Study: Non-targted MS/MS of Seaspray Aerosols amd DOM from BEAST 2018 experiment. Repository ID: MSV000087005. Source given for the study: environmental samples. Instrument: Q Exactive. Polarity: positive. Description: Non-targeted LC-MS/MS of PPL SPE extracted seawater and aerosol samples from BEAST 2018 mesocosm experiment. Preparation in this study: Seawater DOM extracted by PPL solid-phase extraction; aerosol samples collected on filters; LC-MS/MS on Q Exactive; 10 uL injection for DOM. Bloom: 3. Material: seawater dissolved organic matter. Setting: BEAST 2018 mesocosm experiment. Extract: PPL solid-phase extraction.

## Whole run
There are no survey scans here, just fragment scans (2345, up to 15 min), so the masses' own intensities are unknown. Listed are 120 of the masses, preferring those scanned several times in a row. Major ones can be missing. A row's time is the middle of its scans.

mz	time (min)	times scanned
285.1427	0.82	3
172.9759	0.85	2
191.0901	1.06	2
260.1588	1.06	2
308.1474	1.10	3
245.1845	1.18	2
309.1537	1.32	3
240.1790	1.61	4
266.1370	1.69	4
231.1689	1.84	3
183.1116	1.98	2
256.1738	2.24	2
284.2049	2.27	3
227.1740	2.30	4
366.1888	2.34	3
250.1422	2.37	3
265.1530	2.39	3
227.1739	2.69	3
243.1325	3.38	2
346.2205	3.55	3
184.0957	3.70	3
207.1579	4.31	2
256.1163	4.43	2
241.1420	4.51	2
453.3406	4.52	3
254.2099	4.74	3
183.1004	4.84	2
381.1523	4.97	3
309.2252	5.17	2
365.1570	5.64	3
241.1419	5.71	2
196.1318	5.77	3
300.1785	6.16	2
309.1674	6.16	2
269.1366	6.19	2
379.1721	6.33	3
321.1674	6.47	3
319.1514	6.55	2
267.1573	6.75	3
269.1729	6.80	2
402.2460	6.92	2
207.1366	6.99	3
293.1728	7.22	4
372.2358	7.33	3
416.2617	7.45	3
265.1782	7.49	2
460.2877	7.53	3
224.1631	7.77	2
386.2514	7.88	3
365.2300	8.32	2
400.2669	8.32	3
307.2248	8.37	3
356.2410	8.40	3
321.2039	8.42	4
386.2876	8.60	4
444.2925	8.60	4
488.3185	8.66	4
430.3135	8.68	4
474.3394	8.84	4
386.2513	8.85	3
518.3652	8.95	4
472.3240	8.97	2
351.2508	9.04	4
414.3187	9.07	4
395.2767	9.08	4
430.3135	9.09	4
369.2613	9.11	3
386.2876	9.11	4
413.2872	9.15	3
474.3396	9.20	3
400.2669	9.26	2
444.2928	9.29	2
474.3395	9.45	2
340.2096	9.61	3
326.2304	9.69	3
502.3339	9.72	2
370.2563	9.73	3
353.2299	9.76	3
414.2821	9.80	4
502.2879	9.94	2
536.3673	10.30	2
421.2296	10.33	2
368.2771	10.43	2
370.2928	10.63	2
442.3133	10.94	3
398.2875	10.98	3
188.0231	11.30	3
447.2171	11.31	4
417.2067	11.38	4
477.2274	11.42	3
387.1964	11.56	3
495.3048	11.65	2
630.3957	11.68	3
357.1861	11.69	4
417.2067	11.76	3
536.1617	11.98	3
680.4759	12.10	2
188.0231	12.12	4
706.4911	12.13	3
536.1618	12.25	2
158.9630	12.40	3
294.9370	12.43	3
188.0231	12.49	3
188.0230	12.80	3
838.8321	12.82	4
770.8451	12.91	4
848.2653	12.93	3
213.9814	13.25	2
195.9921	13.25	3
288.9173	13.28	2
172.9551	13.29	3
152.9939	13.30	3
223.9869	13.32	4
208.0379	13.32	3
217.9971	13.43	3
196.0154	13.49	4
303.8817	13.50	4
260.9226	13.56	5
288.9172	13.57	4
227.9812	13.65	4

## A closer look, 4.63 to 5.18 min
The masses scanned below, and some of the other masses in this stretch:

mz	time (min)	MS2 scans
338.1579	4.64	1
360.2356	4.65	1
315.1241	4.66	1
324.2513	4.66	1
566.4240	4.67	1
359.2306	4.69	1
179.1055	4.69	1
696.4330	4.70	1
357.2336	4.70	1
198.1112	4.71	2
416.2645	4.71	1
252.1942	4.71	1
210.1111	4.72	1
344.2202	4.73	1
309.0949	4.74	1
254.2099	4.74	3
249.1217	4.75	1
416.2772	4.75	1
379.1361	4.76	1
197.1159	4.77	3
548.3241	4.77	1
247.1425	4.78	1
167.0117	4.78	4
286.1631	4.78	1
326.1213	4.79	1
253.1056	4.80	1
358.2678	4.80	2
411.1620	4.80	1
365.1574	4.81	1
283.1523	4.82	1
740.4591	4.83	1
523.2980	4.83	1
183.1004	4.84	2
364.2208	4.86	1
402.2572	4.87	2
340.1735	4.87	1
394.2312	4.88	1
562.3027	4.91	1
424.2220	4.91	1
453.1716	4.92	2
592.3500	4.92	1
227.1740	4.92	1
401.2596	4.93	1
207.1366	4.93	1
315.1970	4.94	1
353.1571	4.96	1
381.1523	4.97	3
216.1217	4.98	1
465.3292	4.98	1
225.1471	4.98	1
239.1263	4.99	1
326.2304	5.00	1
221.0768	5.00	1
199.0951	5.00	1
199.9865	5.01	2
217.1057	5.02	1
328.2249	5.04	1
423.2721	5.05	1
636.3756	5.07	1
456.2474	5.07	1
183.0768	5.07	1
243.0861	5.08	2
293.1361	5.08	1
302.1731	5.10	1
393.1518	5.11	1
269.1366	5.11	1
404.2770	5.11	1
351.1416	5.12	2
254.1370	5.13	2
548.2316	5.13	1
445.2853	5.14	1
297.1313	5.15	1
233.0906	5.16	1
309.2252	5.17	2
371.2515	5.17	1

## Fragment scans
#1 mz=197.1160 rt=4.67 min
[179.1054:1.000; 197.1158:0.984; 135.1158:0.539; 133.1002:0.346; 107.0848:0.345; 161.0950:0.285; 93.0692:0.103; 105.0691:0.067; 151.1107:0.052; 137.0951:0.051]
[M+H]+ of Loliolide (C11H16O3); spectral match. CC1(C)CC(O)CC2(C)OC(=O)C=C12.
Peaks: 93.0692 C7H9+ (C4H8O3 lost) | 105.0691 C8H9+ (C3H8O3 lost) | 107.0848 C8H11+ (C3H6O3 lost) | 133.1002 C10H13+ (CH2O2 + H2O lost) | 135.1158 C10H15+ (CH2O3 lost) | 137.0951 C9H13O+ (C2H4O2 lost) | 151.1107 C10H15O+ (CH2O2 lost) | 161.0950 C11H13O+ (2 H2O lost) | 179.1054 C11H15O2+ (H2O lost) | 197.1158 C11H17O3+ (precursor)

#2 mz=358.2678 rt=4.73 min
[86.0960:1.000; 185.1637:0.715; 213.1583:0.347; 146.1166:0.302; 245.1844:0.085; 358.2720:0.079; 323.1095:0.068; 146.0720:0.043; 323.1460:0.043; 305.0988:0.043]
Likely formula C18H35N3O4 ([M+H]+, ion C18H36N3O4+). Class: Polypeptides.
Peaks: 86.0960 C5H12N+ | 146.1166 C7H16NO2+ | 185.1637 C10H21N2O+ (C8H15NO3 lost) | 213.1583 C11H21N2O2+ (C7H15NO2 lost) | 245.1844 C12H25N2O3+ (C6H11NO lost) | 358.2720 C18H36N3O4+ (precursor)

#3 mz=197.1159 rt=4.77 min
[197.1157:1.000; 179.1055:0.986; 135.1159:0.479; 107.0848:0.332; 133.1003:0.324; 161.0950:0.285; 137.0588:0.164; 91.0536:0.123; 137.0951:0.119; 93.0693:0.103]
Neutral formula C11H16O3 ([M+H]+); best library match Loliolide, SMILES C1(=O)C=C2C(C)(C)CC(O)CC2(C)O1.
Peaks: 91.0536 C7H7+ (C4H10O3 lost) | 93.0693 C7H9+ (C4H8O3 lost) | 107.0848 C8H11+ (C3H6O3 lost) | 133.1003 C10H13+ (CH2O2 + H2O lost) | 135.1159 C10H15+ (CH2O3 lost) | 137.0588 C8H9O2+ (C3H8O lost) | 137.0951 C9H13O+ (C2H4O2 lost) | 161.0950 C11H13O+ (2 H2O lost) | 179.1055 C11H15O2+ (H2O lost) | 197.1157 C11H17O3+ (precursor)

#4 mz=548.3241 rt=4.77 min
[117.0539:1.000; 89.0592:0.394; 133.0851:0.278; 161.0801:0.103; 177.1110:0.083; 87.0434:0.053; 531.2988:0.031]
[M+NH4]+ of C23H46O13, probably COC(=O)COCCOCCOCCOCCOCCOCCOCCOCCOCCOCCO.
Possible structures for C23H46O13 [M+NH4]+ (probability): COC(=O)COCCOCCOCCOCCOCCOCCOCCOCCOCCOCCO (73%) | O=C(O)CCOCCOCCOCCOCCOCCOCCOCCOCCOCCOCCO (4%) | none of these (23%)
Peaks: 87.0434 C4H7O2+ | 89.0592 C4H9O2+ from *CCOCCO | 117.0539 C5H9O3+ | 133.0851 C6H13O3+ from *CCOCCOCCO | 161.0801 C7H13O4+ | 177.1110 C8H17O4+ from *CCOCCOCCOCCO

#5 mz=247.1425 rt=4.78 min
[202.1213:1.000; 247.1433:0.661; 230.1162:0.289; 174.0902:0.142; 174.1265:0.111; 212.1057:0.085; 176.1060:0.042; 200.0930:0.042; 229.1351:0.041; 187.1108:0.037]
Ion formula C14H19N2O2+; adduct and structure open.
Peaks: 174.0902 C11H12NO+ (C3H7NO lost) | 174.1265 C12H16N+ (C2H3NO2 lost) | 176.1060 C11H14NO+ (C3H5NO lost) | 202.1213 C13H16NO+ (CH3NO lost) | 212.1057 C14H14NO+ (H2O + NH3 lost) | 230.1162 C14H16NO2+ (NH3 lost) | 247.1433 C14H19N2O2+ (precursor)

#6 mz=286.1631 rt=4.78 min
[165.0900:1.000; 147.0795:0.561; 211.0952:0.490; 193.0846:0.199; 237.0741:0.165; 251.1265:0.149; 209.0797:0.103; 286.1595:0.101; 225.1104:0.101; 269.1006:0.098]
Ion formula C14H24NO5+; adduct and structure open.
Peaks: 147.0795 C10H11O+ | 165.0900 C10H13O2+ (C4H11NO3 lost) | 193.0846 C11H13O3+ | 209.0797 C11H13O4+ | 211.0952 C11H15O4+ (C3H9NO lost) | 225.1104 C12H17O4+ (C2H7NO lost) | 251.1265 C14H19O4+ (H2O + NH3 lost)

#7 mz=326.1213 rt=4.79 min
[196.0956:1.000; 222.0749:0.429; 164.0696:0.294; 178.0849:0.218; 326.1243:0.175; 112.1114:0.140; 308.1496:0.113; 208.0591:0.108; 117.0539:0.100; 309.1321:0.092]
Likely formula C15H19NO7 ([M+H]+, ion C15H20NO7+).
Peaks: 112.1114 C7H14N+ | 117.0539 C5H9O3+ | 164.0696 C9H10NO2+ (C6H10O5 lost) | 178.0849 C10H12NO2+ (C5H8O5 lost) | 196.0956 C10H14NO3+ (C5H6O4 lost) | 208.0591 C10H10NO4+ (C5H10O3 lost) | 222.0749 C11H12NO4+ (C4H8O3 lost) | 326.1243 C15H20NO7+ (precursor)

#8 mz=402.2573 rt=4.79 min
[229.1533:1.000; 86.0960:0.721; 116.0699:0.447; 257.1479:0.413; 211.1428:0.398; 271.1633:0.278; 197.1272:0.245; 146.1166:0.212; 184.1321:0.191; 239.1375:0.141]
Likely formula C19H35N3O6 ([M+H]+, ion C19H36N3O6+).
Peaks: 86.0960 C5H12N+ | 116.0699 C5H10NO2+ | 146.1166 C7H16NO2+ | 184.1321 C10H18NO2+ | 197.1272 C10H17N2O2+ | 211.1428 C11H19N2O2+ (C8H17NO4 lost) | 229.1533 C11H21N2O3+ (C8H15NO3 lost) | 239.1375 C12H19N2O3+ (C7H17NO3 lost) | 257.1479 C12H21N2O4+ (C7H15NO2 lost) | 271.1633 C13H23N2O4+ (C6H13NO2 lost)

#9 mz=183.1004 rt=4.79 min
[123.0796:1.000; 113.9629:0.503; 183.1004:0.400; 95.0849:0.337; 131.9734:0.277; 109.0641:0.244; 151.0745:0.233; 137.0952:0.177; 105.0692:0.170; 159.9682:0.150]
Ion formula C10H15O3+; adduct and structure open.
Peaks: 95.0849 C7H11+ (C3H4O3 lost) | 105.0692 C8H9+ (C2H6O3 lost) | 109.0641 C7H9O+ (C3H6O2 lost) | 123.0796 C8H11O+ (C2H4O2 lost) | 137.0952 C9H13O+ (CH2O2 lost) | 151.0745 C9H11O2+ (CH4O lost) | 183.1004 C10H15O3+ (precursor)

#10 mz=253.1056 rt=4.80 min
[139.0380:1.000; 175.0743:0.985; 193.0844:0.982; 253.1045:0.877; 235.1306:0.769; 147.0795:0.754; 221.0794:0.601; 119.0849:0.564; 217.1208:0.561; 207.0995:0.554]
Ion formula C13H17O5+; adduct and structure open.
Peaks: 119.0849 C9H11+ (C4H6O5 lost) | 139.0380 C7H7O3+ (C6H10O2 lost) | 147.0795 C10H11O+ (C3H6O4 lost) | 175.0743 C11H11O2+ (C2H6O3 lost) | 193.0844 C11H13O3+ (C2H4O2 lost) | 207.0995 C12H15O3+ (CH2O2 lost) | 221.0794 C12H13O4+ (CH4O lost) | 253.1045 C13H17O5+ (precursor)

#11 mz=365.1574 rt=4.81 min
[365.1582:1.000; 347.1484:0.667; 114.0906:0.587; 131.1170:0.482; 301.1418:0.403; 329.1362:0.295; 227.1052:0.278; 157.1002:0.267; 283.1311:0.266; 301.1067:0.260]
Precursor loses 2 H2O to 329.1362, CH2O2 + H2O to 301.1418. Low-mass fragments fit 157.1002 C12H13+, 131.1170 C6H15N2O+, 114.0906 C6H12NO+.

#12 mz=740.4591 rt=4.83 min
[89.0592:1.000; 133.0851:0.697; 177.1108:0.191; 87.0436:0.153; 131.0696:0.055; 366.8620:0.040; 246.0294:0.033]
[M+NH4]+ of C32H66O17, probably HO-PEG16-OH, OCCOCCOCCOCCOCCOCCOCCOCCOCCOCCOCCOCCOCCOCCOCCOCCO.
Possible structures for C32H66O17 [M+NH4]+ (probability): HO-PEG16-OH, OCCOCCOCCOCCOCCOCCOCCOCCOCCOCCOCCOCCOCCOCCOCCOCCO (83%) | none of these (17%)
Peaks: 87.0436 C4H7O2+ | 89.0592 C4H9O2+ from *CCOCCO | 131.0696 C6H11O3+ | 133.0851 C6H13O3+ from *CCOCCOCCO | 177.1108 C8H17O4+ from *CCOCCOCCOCCO

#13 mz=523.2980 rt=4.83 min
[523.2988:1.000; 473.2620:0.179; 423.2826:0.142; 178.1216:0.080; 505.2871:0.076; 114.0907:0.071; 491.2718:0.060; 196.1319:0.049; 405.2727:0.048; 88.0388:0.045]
Tentative composition C27H43N2O8+.
Peaks: 88.0388 C3H6NO2+ | 114.0907 C6H12NO+ | 178.1216 C11H16NO+ | 196.1319 C11H18NO2+ | 405.2727 C23H37N2O4+ (C4H6O4 lost) | 423.2826 C23H39N2O5+ (C4H4O3 lost) | 473.2620 C26H37N2O6+ | 491.2718 C26H39N2O7+ (CH4O lost) | 505.2871 C27H41N2O7+ (H2O lost) | 523.2988 C27H43N2O8+ (precursor)

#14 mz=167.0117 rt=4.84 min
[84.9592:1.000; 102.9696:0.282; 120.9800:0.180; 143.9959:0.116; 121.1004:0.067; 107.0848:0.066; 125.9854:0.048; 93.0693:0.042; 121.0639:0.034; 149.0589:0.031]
Likely inorganic or metal-containing ion.

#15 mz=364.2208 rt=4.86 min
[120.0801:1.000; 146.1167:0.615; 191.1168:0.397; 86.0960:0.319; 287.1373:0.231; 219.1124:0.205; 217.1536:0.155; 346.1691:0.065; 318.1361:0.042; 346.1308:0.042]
Likely formula C19H29N3O4 ([M+H]+, ion C19H30N3O4+).
Possible structures for C19H29N3O4 [M+H]+ (probability): COC(=O)C(CC(C)C)NC(=O)C(Cc1ccccc1)NC(=O)C(C)N (in silico) (14%) | none of these (86%)
Peaks: 86.0960 C5H12N+ | 120.0801 C8H10N+ | 146.1167 C7H16NO2+ | 191.1168 C11H15N2O+ (C8H15NO3 lost) | 217.1536 C10H21N2O3+ (C9H9NO lost) | 219.1124 C12H15N2O2+ (C7H15NO2 lost) | 287.1373 C16H19N2O3+

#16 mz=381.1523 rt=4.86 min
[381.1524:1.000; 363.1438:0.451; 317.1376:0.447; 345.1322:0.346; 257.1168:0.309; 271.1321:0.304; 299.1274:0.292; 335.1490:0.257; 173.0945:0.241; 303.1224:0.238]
Likely formula C19H24O8 ([M+H]+, ion C19H25O8+).
Peaks: 173.0945 C12H13O+ | 271.1321 C17H19O3+ (C2H6O5 lost) | 381.1524 C19H25O8+ (precursor)

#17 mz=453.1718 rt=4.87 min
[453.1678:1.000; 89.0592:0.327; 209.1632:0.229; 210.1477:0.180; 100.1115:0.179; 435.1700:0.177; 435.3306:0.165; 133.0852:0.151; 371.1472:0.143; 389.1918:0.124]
Low-mass fragments fit 133.0852 C6H13O3+, 100.1115 C6H14N+, 89.0592 C4H9O2+. Often a marker: 133.0852 (polyethylene glycol unit), 89.0592 (polyethylene glycol unit); isomers are possible.

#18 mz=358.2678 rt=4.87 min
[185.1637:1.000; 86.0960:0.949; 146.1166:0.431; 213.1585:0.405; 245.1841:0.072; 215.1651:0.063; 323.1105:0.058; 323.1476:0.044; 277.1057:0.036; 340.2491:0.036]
Likely formula C18H35N3O4 ([M+H]+, ion C18H36N3O4+).
Peaks: 86.0960 C5H12N+ | 146.1166 C7H16NO2+ | 185.1637 C10H21N2O+ (C8H15NO3 lost) | 213.1585 C11H21N2O2+ (C7H15NO2 lost) | 245.1841 C12H25N2O3+ (C6H11NO lost)

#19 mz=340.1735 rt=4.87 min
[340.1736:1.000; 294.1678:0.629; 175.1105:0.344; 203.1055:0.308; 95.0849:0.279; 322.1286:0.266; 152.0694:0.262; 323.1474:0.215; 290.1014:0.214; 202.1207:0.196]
Ion formula C17H26NO6+; adduct and structure open.
Peaks: 95.0849 C7H11+ | 152.0694 C8H10NO2+ (C9H16O4 lost) | 175.1105 C12H15O+ (C5H11NO5 lost) | 202.1207 C13H16NO+ (C4H10O5 lost) | 203.1055 C13H15O2+ (C4H11NO4 lost) | 294.1678 C16H24NO4+ (CH2O2 lost) | 323.1474 C17H23O6+ (NH3 lost) | 340.1736 C17H26NO6+ (precursor)

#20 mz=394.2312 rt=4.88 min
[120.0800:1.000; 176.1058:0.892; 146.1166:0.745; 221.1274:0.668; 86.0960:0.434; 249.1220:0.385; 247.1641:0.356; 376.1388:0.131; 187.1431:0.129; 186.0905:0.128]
Likely formula C20H31N3O5 ([M+H]+, ion C20H32N3O5+). Class: Polypeptides.
Possible structures for C20H31N3O5 [M+H]+ (probability): COC(=O)C(CC(C)C)NC(=O)C(NC(=O)C(N)Cc1ccccc1)C(C)O (in silico) (9%) | CCC(C)C(NC(=O)C(NC(=O)C(N)Cc1ccccc1)C(C)O)C(=O)OC (in silico) (5%) | none of these (86%)
Peaks: 86.0960 C5H12N+ | 120.0800 C8H10N+ | 146.1166 C7H16NO2+ | 176.1058 C11H14NO+ | 186.0905 C12H12NO+ | 187.1431 C9H19N2O2+ | 221.1274 C12H17N2O2+ (C8H15NO3 lost) | 247.1641 C11H23N2O4+ (C9H9NO lost) | 249.1220 C13H17N2O3+ (C7H15NO2 lost)

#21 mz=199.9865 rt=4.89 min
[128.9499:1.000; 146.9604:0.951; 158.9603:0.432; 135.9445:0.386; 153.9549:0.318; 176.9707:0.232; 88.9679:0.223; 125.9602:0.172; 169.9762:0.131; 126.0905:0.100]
Likely inorganic or metal-containing ion.

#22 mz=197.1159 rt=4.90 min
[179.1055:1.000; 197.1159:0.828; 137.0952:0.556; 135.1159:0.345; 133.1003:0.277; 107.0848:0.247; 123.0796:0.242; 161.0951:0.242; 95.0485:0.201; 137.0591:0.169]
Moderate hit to Loliolide, CC1(C)CC(O)CC2(C)OC(=O)C=C12; C11H16O3 as [M+H]+. The formula is firmer than the structure.
Peaks: 95.0485 C6H7O+ (C5H10O2 lost) | 107.0848 C8H11+ (C3H6O3 lost) | 123.0796 C8H11O+ (C3H6O2 lost) | 133.1003 C10H13+ (CH2O2 + H2O lost) | 135.1159 C10H15+ (CH2O3 lost) | 137.0591 C8H9O2+ (C3H8O lost) | 137.0952 C9H13O+ (C2H4O2 lost) | 161.0951 C11H13O+ (2 H2O lost) | 179.1055 C11H15O2+ (H2O lost) | 197.1159 C11H17O3+ (precursor)

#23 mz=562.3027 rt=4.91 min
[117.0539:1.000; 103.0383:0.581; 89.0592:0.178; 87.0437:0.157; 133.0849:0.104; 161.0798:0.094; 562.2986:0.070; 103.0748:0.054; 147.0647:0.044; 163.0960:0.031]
Tentatively COC(=O)COCCOCCOCCOCCOCCOCCOCCOCCOCCOCC(=O)O (C23H44O14, [M+NH4]+).
Possible structures for C23H44O14 [M+NH4]+ (probability): COC(=O)COCCOCCOCCOCCOCCOCCOCCOCCOCCOCC(=O)O (62%) | none of these (38%)
Peaks: 87.0437 C4H7O2+ | 89.0592 C4H9O2+ | 103.0383 C4H7O3+ | 103.0748 C5H11O2+ | 117.0539 C5H9O3+ | 133.0849 C6H13O3+ | 147.0647 C6H11O4+ | 161.0798 C7H13O4+ | 562.2986 C23H48NO14+ (precursor)

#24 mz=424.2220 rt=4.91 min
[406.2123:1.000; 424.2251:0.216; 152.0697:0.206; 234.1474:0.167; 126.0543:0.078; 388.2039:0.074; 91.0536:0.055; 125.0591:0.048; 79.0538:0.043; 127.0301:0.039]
Likely formula C23H34ClNO4 ([M+H]+, ion C23H35ClNO4+).
Peaks: 79.0538 C6H7+ | 91.0536 C7H7+ | 125.0591 C7H9O2+ | 126.0543 C6H8NO2+ | 152.0697 C8H10NO2+ | 234.1474 C14H20NO2+ (C9H15ClO2 lost) | 406.2123 C23H33ClNO3+ (H2O lost) | 424.2251 C23H35ClNO4+ (precursor)

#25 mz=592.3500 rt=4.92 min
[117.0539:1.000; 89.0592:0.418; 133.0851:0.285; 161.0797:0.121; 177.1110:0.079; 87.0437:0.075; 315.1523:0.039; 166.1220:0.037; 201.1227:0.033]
[M+NH4]+ of C25H50O14, probably COC(=O)COCCOCCOCCOCCOCCOCCOCCOCCOCCOCCOCCO.
Possible structures for C25H50O14 [M+NH4]+ (probability): COC(=O)COCCOCCOCCOCCOCCOCCOCCOCCOCCOCCOCCO (73%) | none of these (27%)
Peaks: 87.0437 C4H7O2+ | 89.0592 C4H9O2+ from *CCOCCO | 117.0539 C5H9O3+ | 133.0851 C6H13O3+ from *CCOCCOCCO | 161.0797 C7H13O4+ | 177.1110 C8H17O4+ from *CCOCCOCCOCCO

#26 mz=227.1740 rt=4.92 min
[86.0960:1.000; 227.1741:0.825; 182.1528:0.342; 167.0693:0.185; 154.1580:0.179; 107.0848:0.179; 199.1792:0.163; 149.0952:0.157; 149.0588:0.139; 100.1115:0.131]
Likely formula C12H22N2O2 ([M+H]+, ion C12H23N2O2+). Class: Carboxylic acids and derivatives.
Possible structures for C12H22N2O2 [M+H]+ (probability): Cyclo(L-leucyl-leucyl), CC(C)CC1NC(=O)C(CC(C)C)NC1=O (31%) | Cyclo-(Leu-Ile), CCC(C)C1N=C(O)C(CC(C)C)N=C1O (10%) | cyclo(L-isoleucyl-isoleucyl), CCC(C)C1NC(=O)C(C(C)CC)NC1=O (3%) | none of these (56%)
Peaks: 86.0960 C5H12N+ (C7H11NO2 lost) | 100.1115 C6H14N+ (C6H9NO2 lost) | 107.0848 C8H11+ (C4H12N2O2 lost) | 149.0952 C10H13O+ | 154.1580 C10H20N+ (C2H3NO2 lost) | 182.1528 C11H20NO+ (CH3NO lost) | 199.1792 C11H23N2O+ (CO lost) | 227.1741 C12H23N2O2+ (precursor)

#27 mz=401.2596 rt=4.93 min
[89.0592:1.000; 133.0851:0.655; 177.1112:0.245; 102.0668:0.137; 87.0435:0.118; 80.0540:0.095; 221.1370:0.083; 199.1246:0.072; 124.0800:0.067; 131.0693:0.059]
Low-mass fragments fit 133.0851 C6H13O3+, 131.0693 C6H11O3+, 89.0592 C4H9O2+, 87.0435 C4H7O2+. Often a marker: 133.0851 (polyethylene glycol unit), 89.0592 (polyethylene glycol unit); isomers are possible.

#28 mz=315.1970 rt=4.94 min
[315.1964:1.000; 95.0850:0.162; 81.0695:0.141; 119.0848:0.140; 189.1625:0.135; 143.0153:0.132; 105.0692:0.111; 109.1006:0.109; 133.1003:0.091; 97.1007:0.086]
Low-mass fragments fit 109.1006 C8H13+, 105.0692 C8H9+, 97.1007 C7H13+, 95.0850 C7H11+, 81.0695 C6H9+. Candidate ion formulas, none certain: C17H31O3S+, score 0.45.

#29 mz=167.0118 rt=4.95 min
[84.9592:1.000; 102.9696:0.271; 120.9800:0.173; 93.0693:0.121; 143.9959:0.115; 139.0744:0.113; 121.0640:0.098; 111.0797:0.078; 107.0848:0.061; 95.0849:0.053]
Likely inorganic or metal-containing ion.

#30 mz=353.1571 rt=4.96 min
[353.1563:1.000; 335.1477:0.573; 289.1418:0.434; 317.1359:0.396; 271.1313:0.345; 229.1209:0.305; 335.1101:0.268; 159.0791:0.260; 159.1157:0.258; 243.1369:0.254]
Likely formula C18H24O7 ([M+H]+, ion C18H25O7+).
Peaks: 159.0791 C11H11O+ (C7H14O6 lost) | 159.1157 C12H15+ (C6H10O7 lost) | 229.1209 C15H17O2+ (C3H8O5 lost) | 243.1369 C16H19O2+ (C2H6O5 lost) | 271.1313 C17H19O3+ | 289.1418 C17H21O4+ (CH2O2 + H2O lost) | 317.1359 C18H21O5+ (2 H2O lost) | 335.1477 C18H23O6+ (H2O lost) | 353.1563 C18H25O7+ (precursor)

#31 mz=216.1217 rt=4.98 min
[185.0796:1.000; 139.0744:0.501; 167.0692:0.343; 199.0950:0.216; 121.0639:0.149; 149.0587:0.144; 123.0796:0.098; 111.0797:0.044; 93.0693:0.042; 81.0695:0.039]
Ion formula C10H18NO4+; adduct and structure open.
Peaks: 93.0693 C7H9+ (C3H9NO4 lost) | 111.0797 C7H11O+ (C3H7NO3 lost) | 121.0639 C8H9O+ | 123.0796 C8H11O+ (C2H7NO3 lost) | 139.0744 C8H11O2+ (C2H7NO2 lost) | 149.0587 C9H9O2+ | 167.0692 C9H11O3+ | 185.0796 C9H13O4+ (CH5N lost) | 199.0950 C10H15O4+ (NH3 lost)

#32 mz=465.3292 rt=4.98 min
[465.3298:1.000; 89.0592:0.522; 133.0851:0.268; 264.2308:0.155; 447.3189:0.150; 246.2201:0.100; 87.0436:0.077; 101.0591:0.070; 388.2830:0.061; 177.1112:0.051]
Tentative composition C26H45N2O5+.
Peaks: 87.0436 C4H7O2+ | 101.0591 C5H9O2+ | 246.2201 C17H28N+ | 264.2308 C17H30NO+ | 388.2830 C24H38NO3+ (C2H7NO2 lost) | 447.3189 C26H43N2O4+ (H2O lost) | 465.3298 C26H45N2O5+ (precursor)

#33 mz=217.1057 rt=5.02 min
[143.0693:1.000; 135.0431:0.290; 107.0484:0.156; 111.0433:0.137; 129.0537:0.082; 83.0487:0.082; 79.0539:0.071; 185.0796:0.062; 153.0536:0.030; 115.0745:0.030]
Likely formula C10H16O5 ([M+H]+, ion C10H17O5+).
Possible structures for C10H16O5 [M+H]+ (probability): methyl 2-[5-(2-methoxy-2-oxoethyl)oxolan-2-yl]acetate, COC(=O)CC1CCC(CC(=O)OC)O1 (27%) | COC(=O)CCC1OC1CCC(=O)OC (4%) | none of these (69%)
Peaks: 79.0539 C6H7+ (C4H10O5 lost) | 83.0487 C5H7O+ (C5H10O4 lost) | 107.0484 C7H7O+ | 111.0433 C6H7O2+ (C4H10O3 lost) | 129.0537 C6H9O3+ (C4H8O2 lost) | 135.0431 C8H7O2+ | 143.0693 C7H11O3+ (C3H6O2 lost) | 185.0796 C9H13O4+ (CH4O lost)

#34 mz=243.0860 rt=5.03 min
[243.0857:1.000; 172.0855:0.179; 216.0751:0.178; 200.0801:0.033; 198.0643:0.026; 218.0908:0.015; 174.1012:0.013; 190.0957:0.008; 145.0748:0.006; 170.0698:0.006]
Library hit: lumichrome; C12H10N4O2; [M+H]+; Cc1cc2nc3[nH]c(=O)[nH]c(=O)c3nc2cc1C.
Peaks: 172.0855 C10H10N3+ (C2HNO2 lost) | 198.0643 C11H8N3O+ (CH3NO lost) | 200.0801 C11H10N3O+ (HNCO lost) | 216.0751 C11H10N3O2+ (HCN lost) | 243.0857 C12H11N4O2+ (precursor)

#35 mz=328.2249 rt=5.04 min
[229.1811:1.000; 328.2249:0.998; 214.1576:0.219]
Tentative composition C21H30NO2+.
Peaks: 214.1576 C15H20N+ (C6H10O2 lost) | 229.1811 C16H23N+• | 328.2249 C21H30NO2+ (precursor)

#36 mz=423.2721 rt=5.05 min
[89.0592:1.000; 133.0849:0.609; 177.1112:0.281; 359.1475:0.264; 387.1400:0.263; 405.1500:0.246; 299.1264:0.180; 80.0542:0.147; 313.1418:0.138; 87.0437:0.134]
Low-mass fragments fit 133.0849 C6H13O3+, 89.0592 C4H9O2+, 87.0437 C4H7O2+. Often a marker: 133.0849 (polyethylene glycol unit), 89.0592 (polyethylene glycol unit); isomers are possible.

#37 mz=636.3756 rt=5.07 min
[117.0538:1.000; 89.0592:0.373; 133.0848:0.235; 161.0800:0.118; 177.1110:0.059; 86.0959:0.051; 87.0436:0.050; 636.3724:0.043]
[M+NH4]+ of C27H54O15, probably COC(=O)COCCOCCOCCOCCOCCOCCOCCOCCOCCOCCOCCOCCO.
Possible structures for C27H54O15 [M+NH4]+ (probability): COC(=O)COCCOCCOCCOCCOCCOCCOCCOCCOCCOCCOCCOCCO (73%) | O=C(O)CCOCCOCCOCCOCCOCCOCCOCCOCCOCCOCCOCCOCCO (6%) | none of these (21%)
Peaks: 87.0436 C4H7O2+ | 89.0592 C4H9O2+ from *CCOCCO | 117.0538 C5H9O3+ | 133.0848 C6H13O3+ from *CCOCCOCCO | 161.0800 C7H13O4+ | 177.1110 C8H17O4+ from *CCOCCOCCOCCO | 636.3724 C27H58NO15+ (precursor)

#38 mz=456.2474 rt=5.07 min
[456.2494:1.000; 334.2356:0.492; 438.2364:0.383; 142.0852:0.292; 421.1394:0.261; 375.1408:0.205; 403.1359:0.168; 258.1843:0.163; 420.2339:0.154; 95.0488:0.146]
Precursor loses H2O to 438.2364. Candidate ion formulas, none certain: C23H39NO6P+, score 0.70; C25H34N3O5+, score 0.10. If right, neutral C23H38NO6P, [M+H]+. Assuming C23H39NO6P+: fragment formulas: 438.2364 C23H37NO5P+, 334.2356 C20H32NO3+, 258.1843 C17H24NO+, 142.0852 C7H12NO2+, 95.0488 C6H7O+.

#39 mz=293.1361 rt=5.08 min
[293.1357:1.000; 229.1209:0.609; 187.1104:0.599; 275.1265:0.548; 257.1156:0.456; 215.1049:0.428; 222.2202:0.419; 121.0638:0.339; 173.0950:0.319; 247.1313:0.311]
Precursor loses H2O to 275.1265, 2 H2O to 257.1156, CH2O2 to 247.1313, CH2O2 + H2O to 229.1209. Low-mass fragments fit 121.0638 C8H9O+.

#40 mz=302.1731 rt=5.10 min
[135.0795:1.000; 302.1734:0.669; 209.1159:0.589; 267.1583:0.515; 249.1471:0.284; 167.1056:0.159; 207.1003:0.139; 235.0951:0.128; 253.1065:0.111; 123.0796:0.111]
Likely formula C18H20O3 ([M+NH4]+, ion C18H24NO3+).
Peaks: 123.0796 C8H11O+ (C10H13NO2 lost) | 135.0795 C9H11O+ (C9H13NO2 lost) | 167.1056 C10H15O2+ (C8H9NO lost) | 207.1003 C12H15O3+ (C6H9N lost) | 209.1159 C12H17O3+ (C6H7N lost) | 249.1471 C15H21O3+ (C3H3N lost) | 302.1734 C18H24NO3+ (precursor)

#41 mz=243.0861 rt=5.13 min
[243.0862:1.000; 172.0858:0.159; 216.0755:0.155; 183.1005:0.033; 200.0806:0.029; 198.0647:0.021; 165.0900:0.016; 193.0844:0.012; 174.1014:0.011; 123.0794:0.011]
C12H10N4O2, [M+H]+: lumichrome or an isomer (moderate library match). Cc1cc2nc3[nH]c(=O)[nH]c(=O)c3nc2cc1C.
Peaks: 172.0858 C10H10N3+ (C2HNO2 lost) | 198.0647 C11H8N3O+ (CH3NO lost) | 200.0806 C11H10N3O+ (HNCO lost) | 216.0755 C11H10N3O2+ (HCN lost) | 243.0862 C12H11N4O2+ (precursor)

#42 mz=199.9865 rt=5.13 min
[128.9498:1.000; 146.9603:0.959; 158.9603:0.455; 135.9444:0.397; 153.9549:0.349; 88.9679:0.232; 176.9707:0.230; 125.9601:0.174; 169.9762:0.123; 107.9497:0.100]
Likely inorganic or metal-containing ion.

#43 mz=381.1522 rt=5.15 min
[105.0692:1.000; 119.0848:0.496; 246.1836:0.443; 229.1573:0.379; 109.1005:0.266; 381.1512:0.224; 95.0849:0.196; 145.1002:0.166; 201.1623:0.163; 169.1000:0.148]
Likely formula C19H24O8 ([M+H]+, ion C19H25O8+).
Peaks: 95.0849 C7H11+ | 105.0692 C8H9+ | 109.1005 C8H13+ | 119.0848 C9H11+ | 145.1002 C11H13+ | 169.1000 C13H13+ | 201.1623 C15H21+ (C4H4O8 lost) | 229.1573 C16H21O+ (C3H4O7 lost) | 381.1512 C19H25O8+ (precursor)

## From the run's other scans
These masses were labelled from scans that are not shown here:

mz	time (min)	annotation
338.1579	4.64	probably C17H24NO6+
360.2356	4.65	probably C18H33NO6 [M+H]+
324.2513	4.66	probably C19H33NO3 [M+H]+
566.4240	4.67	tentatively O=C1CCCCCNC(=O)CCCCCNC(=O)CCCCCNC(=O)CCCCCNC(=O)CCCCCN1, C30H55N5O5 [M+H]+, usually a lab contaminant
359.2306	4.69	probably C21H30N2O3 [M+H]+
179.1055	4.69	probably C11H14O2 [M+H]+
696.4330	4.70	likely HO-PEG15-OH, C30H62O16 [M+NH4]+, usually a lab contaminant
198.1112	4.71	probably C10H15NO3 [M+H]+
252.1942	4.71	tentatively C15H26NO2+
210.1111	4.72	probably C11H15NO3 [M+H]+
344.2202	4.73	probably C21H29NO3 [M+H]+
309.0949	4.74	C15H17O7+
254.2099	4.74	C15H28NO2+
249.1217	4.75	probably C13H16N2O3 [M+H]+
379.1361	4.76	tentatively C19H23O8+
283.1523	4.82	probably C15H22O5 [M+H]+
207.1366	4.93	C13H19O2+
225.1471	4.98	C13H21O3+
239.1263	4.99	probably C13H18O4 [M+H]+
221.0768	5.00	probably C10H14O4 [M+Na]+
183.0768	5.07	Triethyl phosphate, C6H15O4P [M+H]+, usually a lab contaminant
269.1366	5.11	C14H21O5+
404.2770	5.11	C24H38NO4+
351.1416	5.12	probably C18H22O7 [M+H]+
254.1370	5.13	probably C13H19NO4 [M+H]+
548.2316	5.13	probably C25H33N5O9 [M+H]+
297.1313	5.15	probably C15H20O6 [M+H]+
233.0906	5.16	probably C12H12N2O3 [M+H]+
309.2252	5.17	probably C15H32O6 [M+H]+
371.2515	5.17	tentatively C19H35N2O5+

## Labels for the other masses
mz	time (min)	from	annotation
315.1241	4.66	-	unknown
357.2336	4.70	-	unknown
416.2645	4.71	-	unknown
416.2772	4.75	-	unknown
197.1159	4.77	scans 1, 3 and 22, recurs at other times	putatively Loliolide, C11H16O3 [M+H]+ (perhaps background, or a peak's tail)
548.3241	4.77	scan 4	likely COC(=O)COCCOCCOCCOCCOCCOCCOCCOCCOCCOCCO, C23H46O13 [M+NH4]+, usually a lab contaminant
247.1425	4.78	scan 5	C14H19N2O2+
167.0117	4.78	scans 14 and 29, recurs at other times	probably an inorganic or metal-containing ion (perhaps background, or a peak's tail)
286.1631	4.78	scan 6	C14H24NO5+
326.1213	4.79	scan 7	probably C15H19NO7 [M+H]+
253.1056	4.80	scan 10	C13H17O5+
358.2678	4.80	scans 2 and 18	probably C18H35N3O4 [M+H]+
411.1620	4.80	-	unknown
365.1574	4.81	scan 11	unknown
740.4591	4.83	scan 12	likely HO-PEG16-OH, C32H66O17 [M+NH4]+, usually a lab contaminant
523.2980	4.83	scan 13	tentatively C27H43N2O8+
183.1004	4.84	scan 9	C10H15O3+
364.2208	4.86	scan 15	probably C19H29N3O4 [M+H]+
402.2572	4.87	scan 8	probably C19H35N3O6 [M+H]+
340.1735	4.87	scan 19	C17H26NO6+
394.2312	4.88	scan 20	probably C20H31N3O5 [M+H]+
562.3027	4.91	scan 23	tentatively COC(=O)COCCOCCOCCOCCOCCOCCOCCOCCOCCOCC(=O)O, C23H44O14 [M+NH4]+, usually a lab contaminant
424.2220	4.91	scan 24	probably C23H34ClNO4 [M+H]+
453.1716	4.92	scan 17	unknown
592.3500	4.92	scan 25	likely COC(=O)COCCOCCOCCOCCOCCOCCOCCOCCOCCOCCOCCO, C25H50O14 [M+NH4]+, usually a lab contaminant
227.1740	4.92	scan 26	probably C12H22N2O2 [M+H]+
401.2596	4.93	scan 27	unknown
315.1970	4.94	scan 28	unknown
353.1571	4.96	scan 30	probably C18H24O7 [M+H]+
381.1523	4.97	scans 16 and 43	probably C19H24O8 [M+H]+
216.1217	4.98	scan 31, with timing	probably [M+NH4]+ of the molecule that gives 221.0768 (C10H14O4)
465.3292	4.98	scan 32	tentatively C26H45N2O5+
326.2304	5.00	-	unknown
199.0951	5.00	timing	probably [M+H]+ of the molecule that gives 221.0768 (C10H14O4)
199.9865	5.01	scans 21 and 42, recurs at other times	probably an inorganic or metal-containing ion (perhaps background, or a peak's tail)
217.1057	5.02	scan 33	probably C10H16O5 [M+H]+
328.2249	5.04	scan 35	tentatively C21H30NO2+
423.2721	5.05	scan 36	unknown
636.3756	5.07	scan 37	likely COC(=O)COCCOCCOCCOCCOCCOCCOCCOCCOCCOCCOCCOCCO, C27H54O15 [M+NH4]+, usually a lab contaminant
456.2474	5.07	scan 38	unknown
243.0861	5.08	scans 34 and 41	putatively lumichrome, C12H10N4O2 [M+H]+
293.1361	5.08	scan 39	unknown
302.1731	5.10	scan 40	probably C18H20O3 [M+NH4]+
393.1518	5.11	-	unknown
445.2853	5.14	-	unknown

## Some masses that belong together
- At 5.00 min, 3 masses probably come from one molecule, C10H14O4: 221.0768 [M+Na]+, 199.0951 [M+H]+ and 216.1217 [M+NH4]+.